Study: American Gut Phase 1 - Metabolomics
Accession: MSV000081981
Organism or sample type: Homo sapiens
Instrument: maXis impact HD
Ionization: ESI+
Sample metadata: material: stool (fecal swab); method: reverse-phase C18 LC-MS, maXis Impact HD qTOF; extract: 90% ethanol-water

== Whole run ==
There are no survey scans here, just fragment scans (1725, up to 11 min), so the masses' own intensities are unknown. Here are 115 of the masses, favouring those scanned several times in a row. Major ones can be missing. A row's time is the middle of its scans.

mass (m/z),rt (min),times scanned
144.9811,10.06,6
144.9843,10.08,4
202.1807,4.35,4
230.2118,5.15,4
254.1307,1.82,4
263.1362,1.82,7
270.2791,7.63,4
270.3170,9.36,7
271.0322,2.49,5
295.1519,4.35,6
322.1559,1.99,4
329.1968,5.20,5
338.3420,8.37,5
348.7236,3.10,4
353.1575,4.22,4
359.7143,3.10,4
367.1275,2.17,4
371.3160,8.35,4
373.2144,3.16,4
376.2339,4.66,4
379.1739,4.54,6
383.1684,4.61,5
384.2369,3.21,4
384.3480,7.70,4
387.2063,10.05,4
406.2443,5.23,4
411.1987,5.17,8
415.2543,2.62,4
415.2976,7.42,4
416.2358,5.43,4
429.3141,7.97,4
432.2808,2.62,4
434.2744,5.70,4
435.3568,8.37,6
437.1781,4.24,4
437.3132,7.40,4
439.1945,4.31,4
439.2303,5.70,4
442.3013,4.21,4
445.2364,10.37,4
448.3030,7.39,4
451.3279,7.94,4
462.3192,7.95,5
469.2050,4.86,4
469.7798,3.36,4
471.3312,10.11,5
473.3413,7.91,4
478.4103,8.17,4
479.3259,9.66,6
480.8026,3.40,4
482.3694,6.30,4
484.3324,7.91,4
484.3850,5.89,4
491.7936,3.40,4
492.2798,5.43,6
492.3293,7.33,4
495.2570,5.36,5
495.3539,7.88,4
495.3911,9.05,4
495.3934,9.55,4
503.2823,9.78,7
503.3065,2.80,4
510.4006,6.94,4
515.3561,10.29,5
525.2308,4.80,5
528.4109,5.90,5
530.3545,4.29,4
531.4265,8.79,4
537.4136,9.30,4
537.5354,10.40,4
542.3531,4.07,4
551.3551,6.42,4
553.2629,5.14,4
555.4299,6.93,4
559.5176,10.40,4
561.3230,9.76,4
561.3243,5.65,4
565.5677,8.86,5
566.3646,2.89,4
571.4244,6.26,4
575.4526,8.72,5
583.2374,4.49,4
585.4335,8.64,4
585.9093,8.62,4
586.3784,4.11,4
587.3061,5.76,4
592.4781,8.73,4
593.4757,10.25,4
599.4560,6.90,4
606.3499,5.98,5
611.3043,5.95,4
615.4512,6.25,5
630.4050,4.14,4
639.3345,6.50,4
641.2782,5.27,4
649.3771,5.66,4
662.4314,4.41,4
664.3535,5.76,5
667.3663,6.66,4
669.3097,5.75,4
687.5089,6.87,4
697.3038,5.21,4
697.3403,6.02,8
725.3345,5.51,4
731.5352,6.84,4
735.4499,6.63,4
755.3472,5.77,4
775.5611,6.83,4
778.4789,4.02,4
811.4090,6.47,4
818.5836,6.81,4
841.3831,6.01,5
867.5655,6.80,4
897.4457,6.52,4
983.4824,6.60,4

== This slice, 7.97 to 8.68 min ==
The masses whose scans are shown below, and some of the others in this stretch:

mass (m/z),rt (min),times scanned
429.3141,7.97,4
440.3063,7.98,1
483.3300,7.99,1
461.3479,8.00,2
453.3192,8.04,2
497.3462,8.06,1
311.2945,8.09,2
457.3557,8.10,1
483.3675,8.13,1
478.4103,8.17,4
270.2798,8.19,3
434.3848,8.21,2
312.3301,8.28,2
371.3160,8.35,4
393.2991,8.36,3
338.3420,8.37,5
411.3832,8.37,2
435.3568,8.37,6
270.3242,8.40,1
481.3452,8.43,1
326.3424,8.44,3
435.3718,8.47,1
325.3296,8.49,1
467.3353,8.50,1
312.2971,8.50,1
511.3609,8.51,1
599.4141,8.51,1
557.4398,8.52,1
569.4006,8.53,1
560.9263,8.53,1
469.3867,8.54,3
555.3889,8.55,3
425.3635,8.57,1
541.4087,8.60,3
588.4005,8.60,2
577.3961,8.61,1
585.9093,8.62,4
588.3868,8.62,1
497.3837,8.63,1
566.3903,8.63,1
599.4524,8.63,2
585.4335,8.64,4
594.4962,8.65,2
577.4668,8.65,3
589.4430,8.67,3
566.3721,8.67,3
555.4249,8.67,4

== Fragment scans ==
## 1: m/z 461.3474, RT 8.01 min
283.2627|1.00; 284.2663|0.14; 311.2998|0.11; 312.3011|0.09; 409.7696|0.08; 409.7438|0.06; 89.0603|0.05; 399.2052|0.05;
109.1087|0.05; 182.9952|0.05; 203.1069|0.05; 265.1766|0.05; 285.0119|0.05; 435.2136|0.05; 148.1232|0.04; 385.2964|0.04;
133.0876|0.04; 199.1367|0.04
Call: Ion formula probably C25H49O7+. This scan alone may not settle the call.
Assigned peaks:
- m/z 385.2964 C22H41O5+ (C3H8O2 lost)
- m/z 283.2627 C18H35O2+ (C7H14O5 lost)
- m/z 203.1069 C13H15O2+
Possible structures for C25H48O7 [M+H]+ (probability):
- CCCCCCCCCCCCCCCC(=O)OCCOCCOCCOCCC(=O)O: 8%
- CCCCCCCCCCCCCCCC(=O)OCCOCCOCCOCC(=O)OC: 7%
- not listed: 85%

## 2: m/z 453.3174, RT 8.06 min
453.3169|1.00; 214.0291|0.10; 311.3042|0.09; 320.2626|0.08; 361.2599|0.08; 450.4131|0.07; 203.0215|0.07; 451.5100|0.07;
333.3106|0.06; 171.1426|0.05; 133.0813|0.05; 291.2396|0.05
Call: Ion formula probably C24H46NaO6+. This scan alone may not settle the call.

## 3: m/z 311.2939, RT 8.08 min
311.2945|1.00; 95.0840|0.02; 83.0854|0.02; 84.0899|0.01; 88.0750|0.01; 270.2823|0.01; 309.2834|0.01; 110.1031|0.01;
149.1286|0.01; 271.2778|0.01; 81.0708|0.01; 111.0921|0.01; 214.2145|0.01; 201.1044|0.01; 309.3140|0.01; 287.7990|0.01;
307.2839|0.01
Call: The ion is C20H39O2+. This scan alone may not settle the call.

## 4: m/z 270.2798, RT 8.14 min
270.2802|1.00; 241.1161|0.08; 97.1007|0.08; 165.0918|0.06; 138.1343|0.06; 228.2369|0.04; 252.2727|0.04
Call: The ion is C17H36NO+. This scan alone may not settle the call.

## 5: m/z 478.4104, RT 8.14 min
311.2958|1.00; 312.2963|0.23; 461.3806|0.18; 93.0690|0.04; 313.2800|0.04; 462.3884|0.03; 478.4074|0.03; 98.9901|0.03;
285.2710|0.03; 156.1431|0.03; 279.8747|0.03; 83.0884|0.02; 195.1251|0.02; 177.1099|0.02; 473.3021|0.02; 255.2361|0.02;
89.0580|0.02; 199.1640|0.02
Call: The ion is C26H56NO6+. Some main peaks are unassigned, so the spectrum may be mixed.

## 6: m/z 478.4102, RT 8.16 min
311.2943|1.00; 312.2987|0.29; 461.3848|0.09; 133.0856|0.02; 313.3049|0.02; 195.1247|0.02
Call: The ion is C26H56NO6+. Some main peaks are unassigned, so the spectrum may be mixed.

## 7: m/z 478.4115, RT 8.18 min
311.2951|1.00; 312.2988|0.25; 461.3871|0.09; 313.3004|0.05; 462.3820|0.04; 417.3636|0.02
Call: The ion is C26H56NO6+. Some main peaks are unassigned, so the spectrum may be mixed.

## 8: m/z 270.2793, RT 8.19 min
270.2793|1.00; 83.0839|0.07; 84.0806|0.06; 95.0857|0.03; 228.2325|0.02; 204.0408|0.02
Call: Likely formula C17H35NO ([M+H]+, ion C17H36NO+).
Assigned peaks:
- m/z 270.2793 C17H36NO+ (precursor)
- m/z 228.2325 C14H30NO+ (C3H6 lost)
- m/z 95.0857 C7H11+
- m/z 84.0806 C5H10N+ (C12H26O lost)

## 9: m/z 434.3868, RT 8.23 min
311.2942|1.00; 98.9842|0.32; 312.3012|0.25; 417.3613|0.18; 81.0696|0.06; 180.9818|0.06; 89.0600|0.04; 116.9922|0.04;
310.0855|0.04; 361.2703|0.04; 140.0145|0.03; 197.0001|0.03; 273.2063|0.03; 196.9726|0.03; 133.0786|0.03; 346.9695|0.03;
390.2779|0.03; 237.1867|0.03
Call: The ion is C24H52NO5+. Some main peaks are unassigned, so the spectrum may be mixed.

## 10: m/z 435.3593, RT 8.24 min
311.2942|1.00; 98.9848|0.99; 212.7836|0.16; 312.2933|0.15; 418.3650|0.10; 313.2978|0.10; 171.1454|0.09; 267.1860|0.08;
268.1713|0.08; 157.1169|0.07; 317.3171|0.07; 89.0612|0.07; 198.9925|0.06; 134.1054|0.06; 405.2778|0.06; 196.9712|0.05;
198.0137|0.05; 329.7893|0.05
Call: The ion is C24H52O4P+. This scan alone may not settle the call.

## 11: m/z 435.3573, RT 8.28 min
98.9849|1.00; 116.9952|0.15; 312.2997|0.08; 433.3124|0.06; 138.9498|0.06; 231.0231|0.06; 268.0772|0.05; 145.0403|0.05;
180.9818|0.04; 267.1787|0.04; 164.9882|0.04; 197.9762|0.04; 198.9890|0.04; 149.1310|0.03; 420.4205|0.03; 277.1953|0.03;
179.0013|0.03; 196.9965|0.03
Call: Tentatively Tris(2-ethylhexyl)phosphate, CCCCC(CC)COP(=O)(OCC(CC)CCCC)OCC(CC)CCCC (C24H51O4P, [M+H]+). This scan alone may not settle the call.
Assigned peaks:
- m/z 98.9849 H4O4P+
Possible structures for C24H51O4P [M+H]+ (probability):
- Tris(2-ethylhexyl)phosphate, CCCCC(CC)COP(=O)(OCC(CC)CCCC)OCC(CC)CCCC: 53%
- didodecyl hydrogen phosphate, CCCCCCCCCCCCOP(=O)(O)OCCCCCCCCCCCC: 3%
- trioctyl phosphate, CCCCCCCCOP(=O)(OCCCCCCCC)OCCCCCCCC: 3%
- not listed: 41%

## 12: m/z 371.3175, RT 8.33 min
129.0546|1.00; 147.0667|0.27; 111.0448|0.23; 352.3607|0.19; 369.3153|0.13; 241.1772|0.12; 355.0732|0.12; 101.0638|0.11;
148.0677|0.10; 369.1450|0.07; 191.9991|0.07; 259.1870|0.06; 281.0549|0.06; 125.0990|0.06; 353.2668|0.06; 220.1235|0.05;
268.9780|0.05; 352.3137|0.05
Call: The ion is C22H43O4+. This scan alone may not settle the call.
Assigned peaks:
- m/z 129.0546 C6H9O3+
- m/z 111.0448 C6H7O2+

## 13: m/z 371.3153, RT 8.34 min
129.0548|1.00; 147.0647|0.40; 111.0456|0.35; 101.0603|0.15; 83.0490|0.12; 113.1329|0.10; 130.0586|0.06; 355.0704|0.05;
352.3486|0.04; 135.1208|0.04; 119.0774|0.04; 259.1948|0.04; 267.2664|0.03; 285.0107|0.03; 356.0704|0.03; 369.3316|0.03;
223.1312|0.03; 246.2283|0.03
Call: The ion is C22H43O4+. This scan alone may not settle the call.
Assigned peaks:
- m/z 147.0647 C6H11O4+
- m/z 129.0548 C6H9O3+
- m/z 113.1329 C8H17+
- m/z 101.0603 C5H9O2+
- m/z 83.0490 C5H7O+

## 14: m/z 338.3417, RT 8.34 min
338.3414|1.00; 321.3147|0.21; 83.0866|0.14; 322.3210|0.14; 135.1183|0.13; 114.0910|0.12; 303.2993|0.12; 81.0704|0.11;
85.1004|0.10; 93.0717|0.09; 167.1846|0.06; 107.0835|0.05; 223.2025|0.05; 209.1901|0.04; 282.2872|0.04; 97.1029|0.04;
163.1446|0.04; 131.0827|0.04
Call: The ion is C22H44NO+.

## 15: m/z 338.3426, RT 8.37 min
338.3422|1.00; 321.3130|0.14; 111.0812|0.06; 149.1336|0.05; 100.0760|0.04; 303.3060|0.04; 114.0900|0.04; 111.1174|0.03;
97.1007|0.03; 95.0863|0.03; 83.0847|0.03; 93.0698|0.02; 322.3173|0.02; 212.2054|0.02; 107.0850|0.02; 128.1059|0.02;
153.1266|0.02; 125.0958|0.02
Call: Probably FA 22:1 amide, C22H43NO, as [M+H]+.
Assigned peaks:
- m/z 338.3422 C22H44NO+ (precursor)
- m/z 321.3130 C22H41O+ (NH3 lost)
- m/z 153.1266 C10H17O+ (C12H27N lost)
- m/z 128.1059 C7H14NO+
- m/z 125.0958 C8H13O+
- m/z 111.1174 C8H15+
- m/z 107.0850 C8H11+
- m/z 100.0760 C5H10NO+
- m/z 97.1007 C7H13+
- m/z 95.0863 C7H11+
- m/z 93.0698 C7H9+
- m/z 83.0847 C6H11+

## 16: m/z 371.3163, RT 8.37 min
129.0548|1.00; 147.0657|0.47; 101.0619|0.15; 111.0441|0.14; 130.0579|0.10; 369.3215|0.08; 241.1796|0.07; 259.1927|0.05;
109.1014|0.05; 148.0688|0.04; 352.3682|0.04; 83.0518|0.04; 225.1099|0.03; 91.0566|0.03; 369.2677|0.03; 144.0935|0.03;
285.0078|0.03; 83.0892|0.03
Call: The ion is C22H43O4+. This scan alone may not settle the call.
Assigned peaks:
- m/z 241.1796 C14H25O3+ (C8H18O lost)
- m/z 147.0657 C6H11O4+
- m/z 129.0548 C6H9O3+
- m/z 111.0441 C6H7O2+
- m/z 109.1014 C8H13+

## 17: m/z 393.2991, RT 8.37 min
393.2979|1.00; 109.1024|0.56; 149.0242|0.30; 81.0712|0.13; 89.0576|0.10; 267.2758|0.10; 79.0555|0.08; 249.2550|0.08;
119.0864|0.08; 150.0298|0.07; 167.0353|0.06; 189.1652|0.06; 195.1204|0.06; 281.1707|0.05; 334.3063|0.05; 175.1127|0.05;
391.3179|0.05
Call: Ion formula probably C24H41O4+. This scan alone may not settle the call.

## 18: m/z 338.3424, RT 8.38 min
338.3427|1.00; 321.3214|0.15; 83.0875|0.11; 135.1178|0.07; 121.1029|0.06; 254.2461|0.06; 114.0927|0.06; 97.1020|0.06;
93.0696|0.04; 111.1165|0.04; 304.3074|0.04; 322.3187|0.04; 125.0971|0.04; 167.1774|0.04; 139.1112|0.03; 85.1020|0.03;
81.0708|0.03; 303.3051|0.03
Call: The ion is C22H44NO+.

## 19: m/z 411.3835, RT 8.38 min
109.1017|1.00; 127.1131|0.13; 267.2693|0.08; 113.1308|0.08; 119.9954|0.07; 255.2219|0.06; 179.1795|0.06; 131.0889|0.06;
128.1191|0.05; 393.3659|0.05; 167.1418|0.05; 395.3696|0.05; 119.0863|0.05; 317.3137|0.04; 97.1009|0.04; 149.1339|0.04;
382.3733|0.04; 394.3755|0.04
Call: Likely formula C26H50O3 ([M+H]+, ion C26H51O3+). This scan alone may not settle the call.
Assigned peaks:
- m/z 267.2693 C18H35O+ (C8H16O2 lost)
- m/z 179.1795 C13H23+
- m/z 167.1418 C11H19O+
- m/z 109.1017 C8H13+

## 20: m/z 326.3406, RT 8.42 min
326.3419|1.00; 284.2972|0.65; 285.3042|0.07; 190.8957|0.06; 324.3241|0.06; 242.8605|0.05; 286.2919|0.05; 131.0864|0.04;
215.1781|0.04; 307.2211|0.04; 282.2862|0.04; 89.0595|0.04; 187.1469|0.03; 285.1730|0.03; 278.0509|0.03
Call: The ion is C21H44NO+. This scan alone may not settle the call.

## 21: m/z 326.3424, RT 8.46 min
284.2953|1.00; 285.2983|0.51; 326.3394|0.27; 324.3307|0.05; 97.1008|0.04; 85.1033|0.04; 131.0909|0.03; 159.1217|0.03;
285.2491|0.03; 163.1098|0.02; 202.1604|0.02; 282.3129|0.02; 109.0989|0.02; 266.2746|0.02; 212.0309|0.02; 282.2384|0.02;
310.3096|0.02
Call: The ion is C21H44NO+. This scan alone may not settle the call.
Assigned peaks:
- m/z 326.3394 C21H44NO+ (precursor)
- m/z 284.2953 C18H38NO+ (C3H6 lost)
Possible structures for C21H43NO [M+H]+ (probability):
- N-propyloctadecanamide, CCCCCCCCCCCCCCCCCC(=O)NCCC: 13%
- not listed: 87%

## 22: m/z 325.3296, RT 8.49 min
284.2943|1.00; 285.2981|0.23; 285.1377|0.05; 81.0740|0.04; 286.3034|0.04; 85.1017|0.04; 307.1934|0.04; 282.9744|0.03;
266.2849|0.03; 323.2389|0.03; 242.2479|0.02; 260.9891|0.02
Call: Ion formula probably C21H42NO+. The selected precursor is its M+1 isotope peak.

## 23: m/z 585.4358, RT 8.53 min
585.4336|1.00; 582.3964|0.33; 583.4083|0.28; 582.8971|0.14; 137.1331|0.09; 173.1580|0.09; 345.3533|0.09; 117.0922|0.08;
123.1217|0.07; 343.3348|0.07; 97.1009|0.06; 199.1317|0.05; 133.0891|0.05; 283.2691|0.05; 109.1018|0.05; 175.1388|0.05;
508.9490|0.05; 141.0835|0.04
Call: Ion formula probably C31H62NaO8+. This scan alone may not settle the call.

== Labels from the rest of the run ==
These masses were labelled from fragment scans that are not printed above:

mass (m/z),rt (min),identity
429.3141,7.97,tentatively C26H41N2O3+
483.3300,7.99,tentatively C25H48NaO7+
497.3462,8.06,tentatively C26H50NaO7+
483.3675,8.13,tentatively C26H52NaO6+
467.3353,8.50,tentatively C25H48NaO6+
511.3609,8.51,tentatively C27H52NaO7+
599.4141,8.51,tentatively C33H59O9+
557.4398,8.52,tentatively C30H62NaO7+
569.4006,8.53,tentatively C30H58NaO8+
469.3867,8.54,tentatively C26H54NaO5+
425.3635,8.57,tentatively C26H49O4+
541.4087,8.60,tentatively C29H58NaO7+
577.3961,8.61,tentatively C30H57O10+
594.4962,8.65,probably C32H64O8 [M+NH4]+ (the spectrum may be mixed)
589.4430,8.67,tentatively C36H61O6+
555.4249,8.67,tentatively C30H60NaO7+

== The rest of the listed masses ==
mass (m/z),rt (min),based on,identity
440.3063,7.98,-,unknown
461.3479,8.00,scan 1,tentatively C25H49O7+
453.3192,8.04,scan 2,tentatively C24H46NaO6+
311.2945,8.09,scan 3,probably C20H39O2+
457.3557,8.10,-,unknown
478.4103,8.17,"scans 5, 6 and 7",probably C26H56NO6+ (the spectrum may be mixed)
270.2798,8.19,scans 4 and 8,probably C17H35NO [M+H]+
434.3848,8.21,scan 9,probably C24H52NO5+ (the spectrum may be mixed)
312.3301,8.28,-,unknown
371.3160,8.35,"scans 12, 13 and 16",probably C22H43O4+
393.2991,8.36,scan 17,tentatively C24H41O4+
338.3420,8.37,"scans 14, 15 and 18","likely FA 22:1 amide, C22H43NO [M+H]+, usually a lab contaminant"
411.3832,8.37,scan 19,probably C26H50O3 [M+H]+
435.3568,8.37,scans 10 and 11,"tentatively Tris(2-ethylhexyl)phosphate, C24H51O4P [M+H]+, usually a lab contaminant"
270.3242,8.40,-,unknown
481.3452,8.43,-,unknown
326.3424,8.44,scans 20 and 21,probably C21H44NO+
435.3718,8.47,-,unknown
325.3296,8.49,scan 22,perhaps an isotope peak of C21H42NO+
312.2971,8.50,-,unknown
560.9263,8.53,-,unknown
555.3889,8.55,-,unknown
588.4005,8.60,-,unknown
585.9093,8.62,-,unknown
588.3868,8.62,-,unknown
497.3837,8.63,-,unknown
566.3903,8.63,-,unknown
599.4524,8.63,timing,probably [M+Na]+ of the molecule that gives 594.4962 (C32H64O8)
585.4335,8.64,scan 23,tentatively C31H62NaO8+
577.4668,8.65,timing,probably [M+H]+ of the molecule that gives 594.4962 (C32H64O8)
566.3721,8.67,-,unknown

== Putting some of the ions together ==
- At 8.65 min, 3 masses probably come from one molecule, C32H64O8: 594.4962 [M+NH4]+, 577.4668 [M+H]+ and 599.4524 [M+Na]+.